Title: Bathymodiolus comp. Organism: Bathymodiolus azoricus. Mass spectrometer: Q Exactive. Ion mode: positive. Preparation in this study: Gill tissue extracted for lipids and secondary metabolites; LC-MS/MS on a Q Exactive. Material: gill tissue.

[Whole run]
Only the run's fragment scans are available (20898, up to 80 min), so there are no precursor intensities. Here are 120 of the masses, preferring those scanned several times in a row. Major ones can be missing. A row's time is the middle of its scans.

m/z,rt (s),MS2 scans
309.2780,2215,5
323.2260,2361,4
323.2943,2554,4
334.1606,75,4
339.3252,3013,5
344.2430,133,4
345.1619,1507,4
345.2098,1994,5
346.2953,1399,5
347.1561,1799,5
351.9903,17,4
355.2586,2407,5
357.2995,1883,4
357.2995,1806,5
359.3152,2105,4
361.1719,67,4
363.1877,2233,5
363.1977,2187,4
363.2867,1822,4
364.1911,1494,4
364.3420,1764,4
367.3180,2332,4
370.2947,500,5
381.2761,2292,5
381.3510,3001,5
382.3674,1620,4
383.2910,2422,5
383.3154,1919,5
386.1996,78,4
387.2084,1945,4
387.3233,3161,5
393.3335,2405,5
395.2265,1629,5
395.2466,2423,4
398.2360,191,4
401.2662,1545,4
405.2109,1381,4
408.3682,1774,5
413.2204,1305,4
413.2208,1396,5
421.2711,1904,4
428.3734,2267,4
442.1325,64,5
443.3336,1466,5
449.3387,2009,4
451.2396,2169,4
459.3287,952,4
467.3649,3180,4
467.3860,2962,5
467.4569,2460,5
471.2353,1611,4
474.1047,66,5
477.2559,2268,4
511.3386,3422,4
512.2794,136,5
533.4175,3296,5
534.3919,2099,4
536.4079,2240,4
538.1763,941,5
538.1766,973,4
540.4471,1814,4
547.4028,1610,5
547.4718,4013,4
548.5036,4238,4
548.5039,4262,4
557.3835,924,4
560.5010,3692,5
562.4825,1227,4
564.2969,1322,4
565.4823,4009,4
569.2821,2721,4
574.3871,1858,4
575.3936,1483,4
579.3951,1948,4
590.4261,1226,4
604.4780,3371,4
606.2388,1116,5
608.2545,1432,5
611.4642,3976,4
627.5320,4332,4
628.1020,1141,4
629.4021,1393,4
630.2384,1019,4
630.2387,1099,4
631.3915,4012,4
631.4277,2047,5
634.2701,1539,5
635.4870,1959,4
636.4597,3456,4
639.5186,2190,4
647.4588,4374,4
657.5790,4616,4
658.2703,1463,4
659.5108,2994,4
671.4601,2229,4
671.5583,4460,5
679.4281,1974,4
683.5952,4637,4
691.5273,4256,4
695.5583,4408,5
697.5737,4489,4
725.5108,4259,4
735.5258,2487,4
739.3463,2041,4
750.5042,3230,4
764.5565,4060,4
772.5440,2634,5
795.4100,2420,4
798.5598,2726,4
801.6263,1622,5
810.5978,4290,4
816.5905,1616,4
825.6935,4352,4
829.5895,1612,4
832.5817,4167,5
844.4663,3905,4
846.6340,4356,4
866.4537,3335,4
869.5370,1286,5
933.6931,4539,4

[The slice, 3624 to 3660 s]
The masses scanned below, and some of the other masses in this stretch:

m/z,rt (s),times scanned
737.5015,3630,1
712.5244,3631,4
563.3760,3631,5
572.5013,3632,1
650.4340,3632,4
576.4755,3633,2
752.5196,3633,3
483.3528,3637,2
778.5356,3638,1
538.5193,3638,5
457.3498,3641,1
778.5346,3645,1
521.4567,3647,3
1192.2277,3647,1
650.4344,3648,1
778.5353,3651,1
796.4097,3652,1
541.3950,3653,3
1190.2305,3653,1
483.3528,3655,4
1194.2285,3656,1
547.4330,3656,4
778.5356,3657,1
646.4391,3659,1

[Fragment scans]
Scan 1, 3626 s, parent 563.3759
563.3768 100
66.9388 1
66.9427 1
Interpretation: Composition C27H56NaO10+; not identified further. This ion alone may not settle the call.

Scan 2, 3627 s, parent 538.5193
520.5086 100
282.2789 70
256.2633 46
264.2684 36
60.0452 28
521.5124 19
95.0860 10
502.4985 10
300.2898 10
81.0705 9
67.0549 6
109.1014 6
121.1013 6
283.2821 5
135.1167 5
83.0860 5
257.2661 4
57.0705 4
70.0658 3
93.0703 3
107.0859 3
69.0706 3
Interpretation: [M+H]+ of Cer 18:1;O2/16:0, C34H67NO3 (rule-based lipid annotation).
Peaks:
60.0452 C2H6NO+
67.0549 C5H7+
81.0705 C6H9+
83.0860 C6H11+
95.0860 C7H11+
109.1014 C8H13+
121.1013 C9H13+
135.1167 C10H15+
256.2633 C16H34NO+
264.2684 C18H34N+
282.2789 C18H36NO+
300.2898 C18H38NO2+
502.4985 C34H64NO+ loss of 2 H2O
520.5086 C34H66NO2+ loss of H2O

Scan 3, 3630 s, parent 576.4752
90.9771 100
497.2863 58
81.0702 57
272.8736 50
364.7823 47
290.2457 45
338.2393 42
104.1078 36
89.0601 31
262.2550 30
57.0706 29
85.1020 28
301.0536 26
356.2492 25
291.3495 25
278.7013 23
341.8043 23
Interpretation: Composition C34H67KNO3+; not identified further. This ion alone may not settle the call.

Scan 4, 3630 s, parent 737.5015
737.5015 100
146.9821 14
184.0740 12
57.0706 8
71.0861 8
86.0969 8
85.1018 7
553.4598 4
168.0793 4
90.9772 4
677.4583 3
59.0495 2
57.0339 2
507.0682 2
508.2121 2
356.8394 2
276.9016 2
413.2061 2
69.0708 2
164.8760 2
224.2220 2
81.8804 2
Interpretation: By mass alone: 86.0969 C5H12N+, 85.1018 C6H13+, 71.0861 C5H11+, 59.0495 C3H7O+, 57.0706 C4H9+, 57.0339 C3H5O+.

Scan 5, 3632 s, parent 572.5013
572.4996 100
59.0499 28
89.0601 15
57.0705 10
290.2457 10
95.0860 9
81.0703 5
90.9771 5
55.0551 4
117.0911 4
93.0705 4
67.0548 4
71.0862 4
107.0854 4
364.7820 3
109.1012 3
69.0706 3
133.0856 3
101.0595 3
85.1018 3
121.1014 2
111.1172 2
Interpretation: Likely formula C35H67NO3 ([M+Na]+, ion C35H67NNaO3+).
Peaks:
55.0551 C4H7+
57.0705 C4H9+
59.0499 C3H7O+
67.0548 C5H7+
69.0706 C5H9+
71.0862 C5H11+
81.0703 C6H9+
85.1018 C6H13+
93.0705 C7H9+
95.0860 C7H11+
101.0595 C5H9O2+
107.0854 C8H11+
109.1012 C8H13+
111.1172 C8H15+
117.0911 C6H13O2+
121.1014 C9H13+
290.2457 C17H33NNaO+
572.4996 precursor

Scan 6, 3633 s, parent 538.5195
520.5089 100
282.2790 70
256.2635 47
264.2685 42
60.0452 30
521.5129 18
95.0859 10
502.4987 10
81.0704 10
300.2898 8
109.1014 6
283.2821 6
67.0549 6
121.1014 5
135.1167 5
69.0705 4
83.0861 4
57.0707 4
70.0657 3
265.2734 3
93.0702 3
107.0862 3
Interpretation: The fragments point to ceramide: Cer 18:1;O2/16:0, C34H67NO3, [M+H]+.
Peaks:
60.0452 C2H6NO+
67.0549 C5H7+
69.0705 C5H9+
81.0704 C6H9+
95.0859 C7H11+
109.1014 C8H13+
121.1014 C9H13+
135.1167 C10H15+
256.2635 C16H34NO+
264.2685 C18H34N+
282.2790 C18H36NO+
300.2898 C18H38NO2+
502.4987 C34H64NO+ loss of 2 H2O
520.5089 C34H66NO2+ loss of H2O

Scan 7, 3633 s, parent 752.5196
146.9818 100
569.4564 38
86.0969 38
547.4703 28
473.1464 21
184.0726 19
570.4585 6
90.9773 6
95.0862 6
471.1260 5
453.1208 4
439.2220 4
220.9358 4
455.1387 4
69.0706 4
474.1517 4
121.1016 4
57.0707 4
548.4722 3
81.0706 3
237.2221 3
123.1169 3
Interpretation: Composition C40H76NNaO8P+; not identified further. Likely class: Glycerophospholipids.
Peaks:
69.0706 C5H9+
86.0969 C5H12N+
95.0862 C7H11+
146.9818 C2H5NaO4P+
439.2220 C21H37NaO6P+
547.4703 C33H64NaO4+

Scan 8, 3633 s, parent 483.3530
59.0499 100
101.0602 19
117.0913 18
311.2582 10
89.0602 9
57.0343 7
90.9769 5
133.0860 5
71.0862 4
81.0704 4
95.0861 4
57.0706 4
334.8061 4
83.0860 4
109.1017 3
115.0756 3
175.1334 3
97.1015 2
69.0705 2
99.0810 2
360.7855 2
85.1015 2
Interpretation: Level 3: C24H50O9 | [M+H]+ | PPG (8) or isomer | CC(O)COC(C)COC(C)COC(C)COC(C)COC(C)COC(C)COC(C)CO.
Peaks:
57.0343 C3H5O+
59.0499 C3H7O+
99.0810 C6H11O+
115.0756 C6H11O2+
117.0913 C6H13O2+
175.1334 C9H19O3+

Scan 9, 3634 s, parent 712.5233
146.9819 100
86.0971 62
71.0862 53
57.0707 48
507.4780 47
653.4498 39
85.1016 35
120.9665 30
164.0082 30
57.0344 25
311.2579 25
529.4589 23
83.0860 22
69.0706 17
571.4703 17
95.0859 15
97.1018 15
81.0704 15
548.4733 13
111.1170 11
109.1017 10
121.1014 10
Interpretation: Probably PC O-30:1, C38H76NO7P, as [M+Na]+.
Peaks:
57.0344 C3H5O+
57.0707 C4H9+
69.0706 C5H9+
71.0862 C5H11+
81.0704 C6H9+
83.0860 C6H11+
85.1016 C6H13+
86.0971 C5H12N+
95.0859 C7H11+
97.1018 C7H13+
109.1017 C8H13+
111.1170 C8H15+
121.1014 C9H13+
146.9819 C2H5NaO4P+
164.0082 C2H8NNaO4P+
311.2579 C19H35O3+
529.4589 C33H62NaO3+

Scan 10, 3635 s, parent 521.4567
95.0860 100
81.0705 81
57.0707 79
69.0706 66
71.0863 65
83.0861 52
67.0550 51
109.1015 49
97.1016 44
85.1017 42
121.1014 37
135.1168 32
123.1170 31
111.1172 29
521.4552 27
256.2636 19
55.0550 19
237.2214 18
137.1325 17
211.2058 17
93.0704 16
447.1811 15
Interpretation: Composition C33H61O4+; not identified further. Likely class: Glycerolipids.
Peaks:
55.0550 C4H7+
57.0707 C4H9+
67.0550 C5H7+
69.0706 C5H9+
71.0863 C5H11+
81.0705 C6H9+
83.0861 C6H11+
85.1017 C6H13+
93.0704 C7H9+
95.0860 C7H11+
97.1016 C7H13+
109.1015 C8H13+
111.1172 C8H15+
121.1014 C9H13+
123.1170 C9H15+
135.1168 C10H15+
137.1325 C10H17+
211.2058 C14H27O+
237.2214 C16H29O+
521.4552 precursor

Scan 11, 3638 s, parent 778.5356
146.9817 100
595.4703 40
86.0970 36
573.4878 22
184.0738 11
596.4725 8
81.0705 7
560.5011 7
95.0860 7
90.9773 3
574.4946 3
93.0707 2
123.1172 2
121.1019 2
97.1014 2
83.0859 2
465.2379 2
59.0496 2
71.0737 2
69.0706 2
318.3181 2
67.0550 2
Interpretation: Likely formula C42H78NO8P ([M+Na]+, ion C42H78NNaO8P+). Likely class: Glycerophospholipids.
Peaks:
81.0705 C6H9+
86.0970 C5H12N+
95.0860 C7H11+
146.9817 C2H5NaO4P+
560.5011 C34H67NNaO3+

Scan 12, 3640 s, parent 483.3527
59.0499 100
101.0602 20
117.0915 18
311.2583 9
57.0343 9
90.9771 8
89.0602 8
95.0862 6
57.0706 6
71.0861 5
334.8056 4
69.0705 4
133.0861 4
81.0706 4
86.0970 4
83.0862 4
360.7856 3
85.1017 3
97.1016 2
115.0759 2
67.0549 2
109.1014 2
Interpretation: Tentative: PPG (8) (C24H50O9, [M+H]+), CC(O)COC(C)COC(C)COC(C)COC(C)COC(C)COC(C)COC(C)CO, or a close isomer.
Peaks:
57.0343 C3H5O+
59.0499 C3H7O+
115.0759 C6H11O2+
117.0915 C6H13O2+

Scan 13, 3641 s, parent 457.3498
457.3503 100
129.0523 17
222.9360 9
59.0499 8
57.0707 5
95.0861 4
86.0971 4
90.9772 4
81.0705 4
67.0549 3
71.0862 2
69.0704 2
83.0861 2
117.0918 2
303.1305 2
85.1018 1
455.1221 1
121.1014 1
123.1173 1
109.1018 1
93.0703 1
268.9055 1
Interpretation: By mass alone: 123.1173 C9H15+, 121.1014 C9H13+, 117.0918 C6H13O2+, 109.1018 C8H13+, 95.0861 C7H11+, 93.0703 C7H9+, 86.0971 C5H12N+, 85.1018 C6H13+, 83.0861 C6H11+, 81.0705 C6H9+, 71.0862 C5H11+, 69.0704 C5H9+, 67.0549 C5H7+, 59.0499 C3H7O+, 57.0707 C4H9+. Commonly read as 86.0971 (leucine or isoleucine immonium), though other structures fit.

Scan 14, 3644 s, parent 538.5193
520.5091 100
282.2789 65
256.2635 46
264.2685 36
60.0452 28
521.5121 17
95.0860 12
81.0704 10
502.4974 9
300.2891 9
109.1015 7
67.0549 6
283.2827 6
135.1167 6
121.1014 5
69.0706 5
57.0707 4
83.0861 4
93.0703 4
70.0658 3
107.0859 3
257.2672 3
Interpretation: Level 3: Cer 18:1;O2/16:0 | C34H67NO3 | [M+H]+. Double-bond positions are not determined.
Peaks:
57.0707 C4H9+
60.0452 C2H6NO+
67.0549 C5H7+
69.0706 C5H9+
81.0704 C6H9+
83.0861 C6H11+
95.0860 C7H11+
109.1015 C8H13+
121.1014 C9H13+
135.1167 C10H15+
256.2635 C16H34NO+
264.2685 C18H34N+
282.2789 C18H36NO+
520.5091 C34H66NO2+ loss of H2O

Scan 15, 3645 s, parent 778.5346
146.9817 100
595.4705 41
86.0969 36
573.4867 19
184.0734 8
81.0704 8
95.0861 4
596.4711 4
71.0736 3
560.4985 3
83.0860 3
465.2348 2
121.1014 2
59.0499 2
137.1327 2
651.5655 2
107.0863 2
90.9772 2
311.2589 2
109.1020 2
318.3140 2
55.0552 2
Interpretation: Likely formula C42H78NO8P ([M+Na]+, ion C42H78NNaO8P+). Likely class: Glycerophospholipids.
Peaks:
81.0704 C6H9+
86.0969 C5H12N+
146.9817 C2H5NaO4P+
573.4867 C35H66NaO4+

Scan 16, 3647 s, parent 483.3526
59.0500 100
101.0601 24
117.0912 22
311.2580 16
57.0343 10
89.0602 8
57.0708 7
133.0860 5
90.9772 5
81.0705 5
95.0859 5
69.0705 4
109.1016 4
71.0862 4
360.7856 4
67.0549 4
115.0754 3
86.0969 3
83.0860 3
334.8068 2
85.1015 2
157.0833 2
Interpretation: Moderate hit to PPG (8), CC(O)COC(C)COC(C)COC(C)COC(C)COC(C)COC(C)COC(C)CO; C24H50O9 as [M+H]+. The formula is firmer than the structure.
Peaks:
57.0343 C3H5O+
59.0500 C3H7O+
115.0754 C6H11O2+
117.0912 C6H13O2+

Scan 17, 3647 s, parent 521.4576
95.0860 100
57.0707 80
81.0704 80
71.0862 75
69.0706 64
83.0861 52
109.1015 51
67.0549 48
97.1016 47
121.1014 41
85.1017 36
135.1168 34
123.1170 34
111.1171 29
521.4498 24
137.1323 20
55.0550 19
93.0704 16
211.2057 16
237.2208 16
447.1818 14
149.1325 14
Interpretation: Likely formula C33H62O5 ([M+H-H2O]+, ion C33H61O4+). Likely class: Glycerolipids.
Peaks:
55.0550 C4H7+
57.0707 C4H9+
67.0549 C5H7+
69.0706 C5H9+
71.0862 C5H11+
81.0704 C6H9+
83.0861 C6H11+
85.1017 C6H13+
93.0704 C7H9+
95.0860 C7H11+
97.1016 C7H13+
109.1015 C8H13+
111.1171 C8H15+
121.1014 C9H13+
123.1170 C9H15+
135.1168 C10H15+
137.1323 C10H17+
149.1325 C11H17+
211.2057 C14H27O+

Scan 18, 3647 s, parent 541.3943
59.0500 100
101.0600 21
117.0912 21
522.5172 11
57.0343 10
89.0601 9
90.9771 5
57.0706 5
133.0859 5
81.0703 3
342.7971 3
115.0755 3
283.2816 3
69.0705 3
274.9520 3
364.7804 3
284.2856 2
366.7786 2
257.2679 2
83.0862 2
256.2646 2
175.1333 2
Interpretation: Tentative: PPG (9) (C27H56O10, [M+H]+), CC(O)COC(C)COC(C)COC(C)COC(C)COC(C)COC(C)COC(C)COC(C)CO, or a close isomer.
Peaks:
57.0343 C3H5O+
59.0500 C3H7O+
115.0755 C6H11O2+
117.0912 C6H13O2+
175.1333 C9H19O3+

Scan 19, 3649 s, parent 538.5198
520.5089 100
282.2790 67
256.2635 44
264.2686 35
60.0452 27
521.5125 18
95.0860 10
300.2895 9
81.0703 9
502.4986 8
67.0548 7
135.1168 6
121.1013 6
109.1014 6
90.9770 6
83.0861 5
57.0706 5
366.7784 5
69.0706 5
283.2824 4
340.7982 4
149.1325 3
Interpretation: ceramide; Cer 18:1;O2/16:0; C34H67NO3; [M+H]+.
Peaks:
57.0706 C4H9+
60.0452 C2H6NO+
67.0548 C5H7+
69.0706 C5H9+
81.0703 C6H9+
83.0861 C6H11+
95.0860 C7H11+
109.1014 C8H13+
121.1013 C9H13+
135.1168 C10H15+
256.2635 C16H34NO+
264.2686 C18H34N+
282.2790 C18H36NO+
300.2895 C18H38NO2+
502.4986 C34H64NO+ loss of 2 H2O
520.5089 C34H66NO2+ loss of H2O

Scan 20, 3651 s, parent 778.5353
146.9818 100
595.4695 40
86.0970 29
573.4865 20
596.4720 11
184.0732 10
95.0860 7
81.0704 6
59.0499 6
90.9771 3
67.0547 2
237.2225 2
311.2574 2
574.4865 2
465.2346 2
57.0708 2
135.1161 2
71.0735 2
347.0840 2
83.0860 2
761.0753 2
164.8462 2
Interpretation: Likely formula C42H78NO8P ([M+Na]+, ion C42H78NNaO8P+). Likely class: Glycerophospholipids.
Peaks:
59.0499 C3H7O+
81.0704 C6H9+
86.0970 C5H12N+
95.0860 C7H11+
146.9818 C2H5NaO4P+
573.4865 C35H66NaO4+

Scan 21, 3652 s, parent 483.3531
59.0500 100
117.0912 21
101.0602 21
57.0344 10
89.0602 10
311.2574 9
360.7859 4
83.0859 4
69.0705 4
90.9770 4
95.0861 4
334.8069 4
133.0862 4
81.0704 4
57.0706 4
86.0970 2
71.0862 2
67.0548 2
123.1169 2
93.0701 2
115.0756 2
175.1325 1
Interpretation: Tentative: PPG (8) (C24H50O9, [M+H]+), CC(O)COC(C)COC(C)COC(C)COC(C)COC(C)COC(C)COC(C)CO, or a close isomer.
Peaks:
57.0344 C3H5O+
59.0500 C3H7O+
115.0756 C6H11O2+
117.0912 C6H13O2+
175.1325 C9H19O3+

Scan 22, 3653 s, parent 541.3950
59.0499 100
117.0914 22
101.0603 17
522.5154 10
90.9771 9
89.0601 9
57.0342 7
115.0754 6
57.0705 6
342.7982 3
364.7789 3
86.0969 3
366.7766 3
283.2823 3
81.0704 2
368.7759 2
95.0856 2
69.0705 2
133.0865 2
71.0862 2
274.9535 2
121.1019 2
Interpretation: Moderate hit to PPG (9), CC(O)COC(C)COC(C)COC(C)COC(C)COC(C)COC(C)COC(C)COC(C)CO; C27H56O10 as [M+H]+. The formula is firmer than the structure. Belongs to Organic oxygen compounds > Organooxygen compounds.
Peaks:
57.0342 C3H5O+
59.0499 C3H7O+
115.0754 C6H11O2+
117.0914 C6H13O2+

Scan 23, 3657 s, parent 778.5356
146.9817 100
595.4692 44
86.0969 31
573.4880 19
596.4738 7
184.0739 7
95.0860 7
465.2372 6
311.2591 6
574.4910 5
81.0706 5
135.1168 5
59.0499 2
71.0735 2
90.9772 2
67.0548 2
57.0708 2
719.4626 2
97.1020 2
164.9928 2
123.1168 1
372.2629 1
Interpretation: Likely formula C42H78NO8P ([M+Na]+, ion C42H78NNaO8P+). Likely class: Glycerophospholipids.
Peaks:
81.0706 C6H9+
86.0969 C5H12N+
95.0860 C7H11+
135.1168 C10H15+
146.9817 C2H5NaO4P+
311.2591 C19H35O3+
465.2372 C23H39NaO6P+

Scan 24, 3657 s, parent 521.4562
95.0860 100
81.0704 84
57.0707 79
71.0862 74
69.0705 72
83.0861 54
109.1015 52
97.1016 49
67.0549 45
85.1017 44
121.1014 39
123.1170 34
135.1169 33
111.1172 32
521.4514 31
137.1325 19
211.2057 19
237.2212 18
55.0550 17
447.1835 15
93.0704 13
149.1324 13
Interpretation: Composition C33H61O4+; not identified further.
Peaks:
55.0550 C4H7+
57.0707 C4H9+
67.0549 C5H7+
69.0705 C5H9+
71.0862 C5H11+
81.0704 C6H9+
83.0861 C6H11+
85.1017 C6H13+
93.0704 C7H9+
95.0860 C7H11+
97.1016 C7H13+
109.1015 C8H13+
111.1172 C8H15+
121.1014 C9H13+
123.1170 C9H15+
135.1169 C10H15+
137.1325 C10H17+
149.1324 C11H17+
211.2057 C14H27O+
237.2212 C16H29O+

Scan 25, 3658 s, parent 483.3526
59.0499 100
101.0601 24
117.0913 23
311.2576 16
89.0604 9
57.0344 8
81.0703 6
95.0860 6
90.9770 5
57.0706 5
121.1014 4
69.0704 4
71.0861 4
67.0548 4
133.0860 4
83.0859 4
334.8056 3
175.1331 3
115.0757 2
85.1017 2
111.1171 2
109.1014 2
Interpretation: Level 3: C24H50O9 | [M+H]+ | PPG (8) or isomer | CC(O)COC(C)COC(C)COC(C)COC(C)COC(C)COC(C)COC(C)CO.
Peaks:
57.0344 C3H5O+
59.0499 C3H7O+
115.0757 C6H11O2+
117.0913 C6H13O2+
175.1331 C9H19O3+

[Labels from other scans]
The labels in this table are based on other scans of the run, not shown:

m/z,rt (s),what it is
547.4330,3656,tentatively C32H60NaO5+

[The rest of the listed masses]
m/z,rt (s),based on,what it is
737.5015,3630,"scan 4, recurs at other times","no label (perhaps background, or a peak's tail)"
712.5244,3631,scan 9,"likely PC O-30:1, C38H76NO7P [M+Na]+"
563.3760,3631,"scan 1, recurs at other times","probably C27H56NaO10+ (perhaps background, or a peak's tail)"
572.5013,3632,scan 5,probably C35H67NO3 [M+Na]+
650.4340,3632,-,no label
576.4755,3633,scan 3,probably C34H67KNO3+
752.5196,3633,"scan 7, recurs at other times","C40H76NNaO8P+ (perhaps background, or a peak's tail)"
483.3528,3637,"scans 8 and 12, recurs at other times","tentatively PPG (8) or an isomer, C24H50O9 [M+H]+, usually a lab contaminant (perhaps background, or a peak's tail)"
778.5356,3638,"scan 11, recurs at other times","probably C42H78NO8P [M+Na]+ (perhaps background, or a peak's tail)"
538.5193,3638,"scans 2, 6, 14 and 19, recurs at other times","Cer 18:1;O2/16:0, C34H67NO3 [M+H]+ (perhaps background, or a peak's tail)"
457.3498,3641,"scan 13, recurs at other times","no label (perhaps background, or a peak's tail)"
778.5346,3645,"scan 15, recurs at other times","probably C42H78NO8P [M+Na]+ (perhaps background, or a peak's tail)"
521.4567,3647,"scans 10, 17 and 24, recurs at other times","probably C33H62O5 [M+H-H2O]+ (perhaps background, or a peak's tail)"
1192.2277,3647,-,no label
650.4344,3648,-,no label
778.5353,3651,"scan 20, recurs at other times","probably C42H78NO8P [M+Na]+ (perhaps background, or a peak's tail)"
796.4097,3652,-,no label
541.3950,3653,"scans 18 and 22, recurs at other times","tentatively PPG (9) or an isomer, C27H56O10 [M+H]+, usually a lab contaminant (perhaps background, or a peak's tail)"
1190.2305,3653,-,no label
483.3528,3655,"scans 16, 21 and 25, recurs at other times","tentatively PPG (8) or an isomer, C24H50O9 [M+H]+, usually a lab contaminant (perhaps background, or a peak's tail)"
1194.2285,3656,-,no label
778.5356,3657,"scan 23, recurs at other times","probably C42H78NO8P [M+Na]+ (perhaps background, or a peak's tail)"
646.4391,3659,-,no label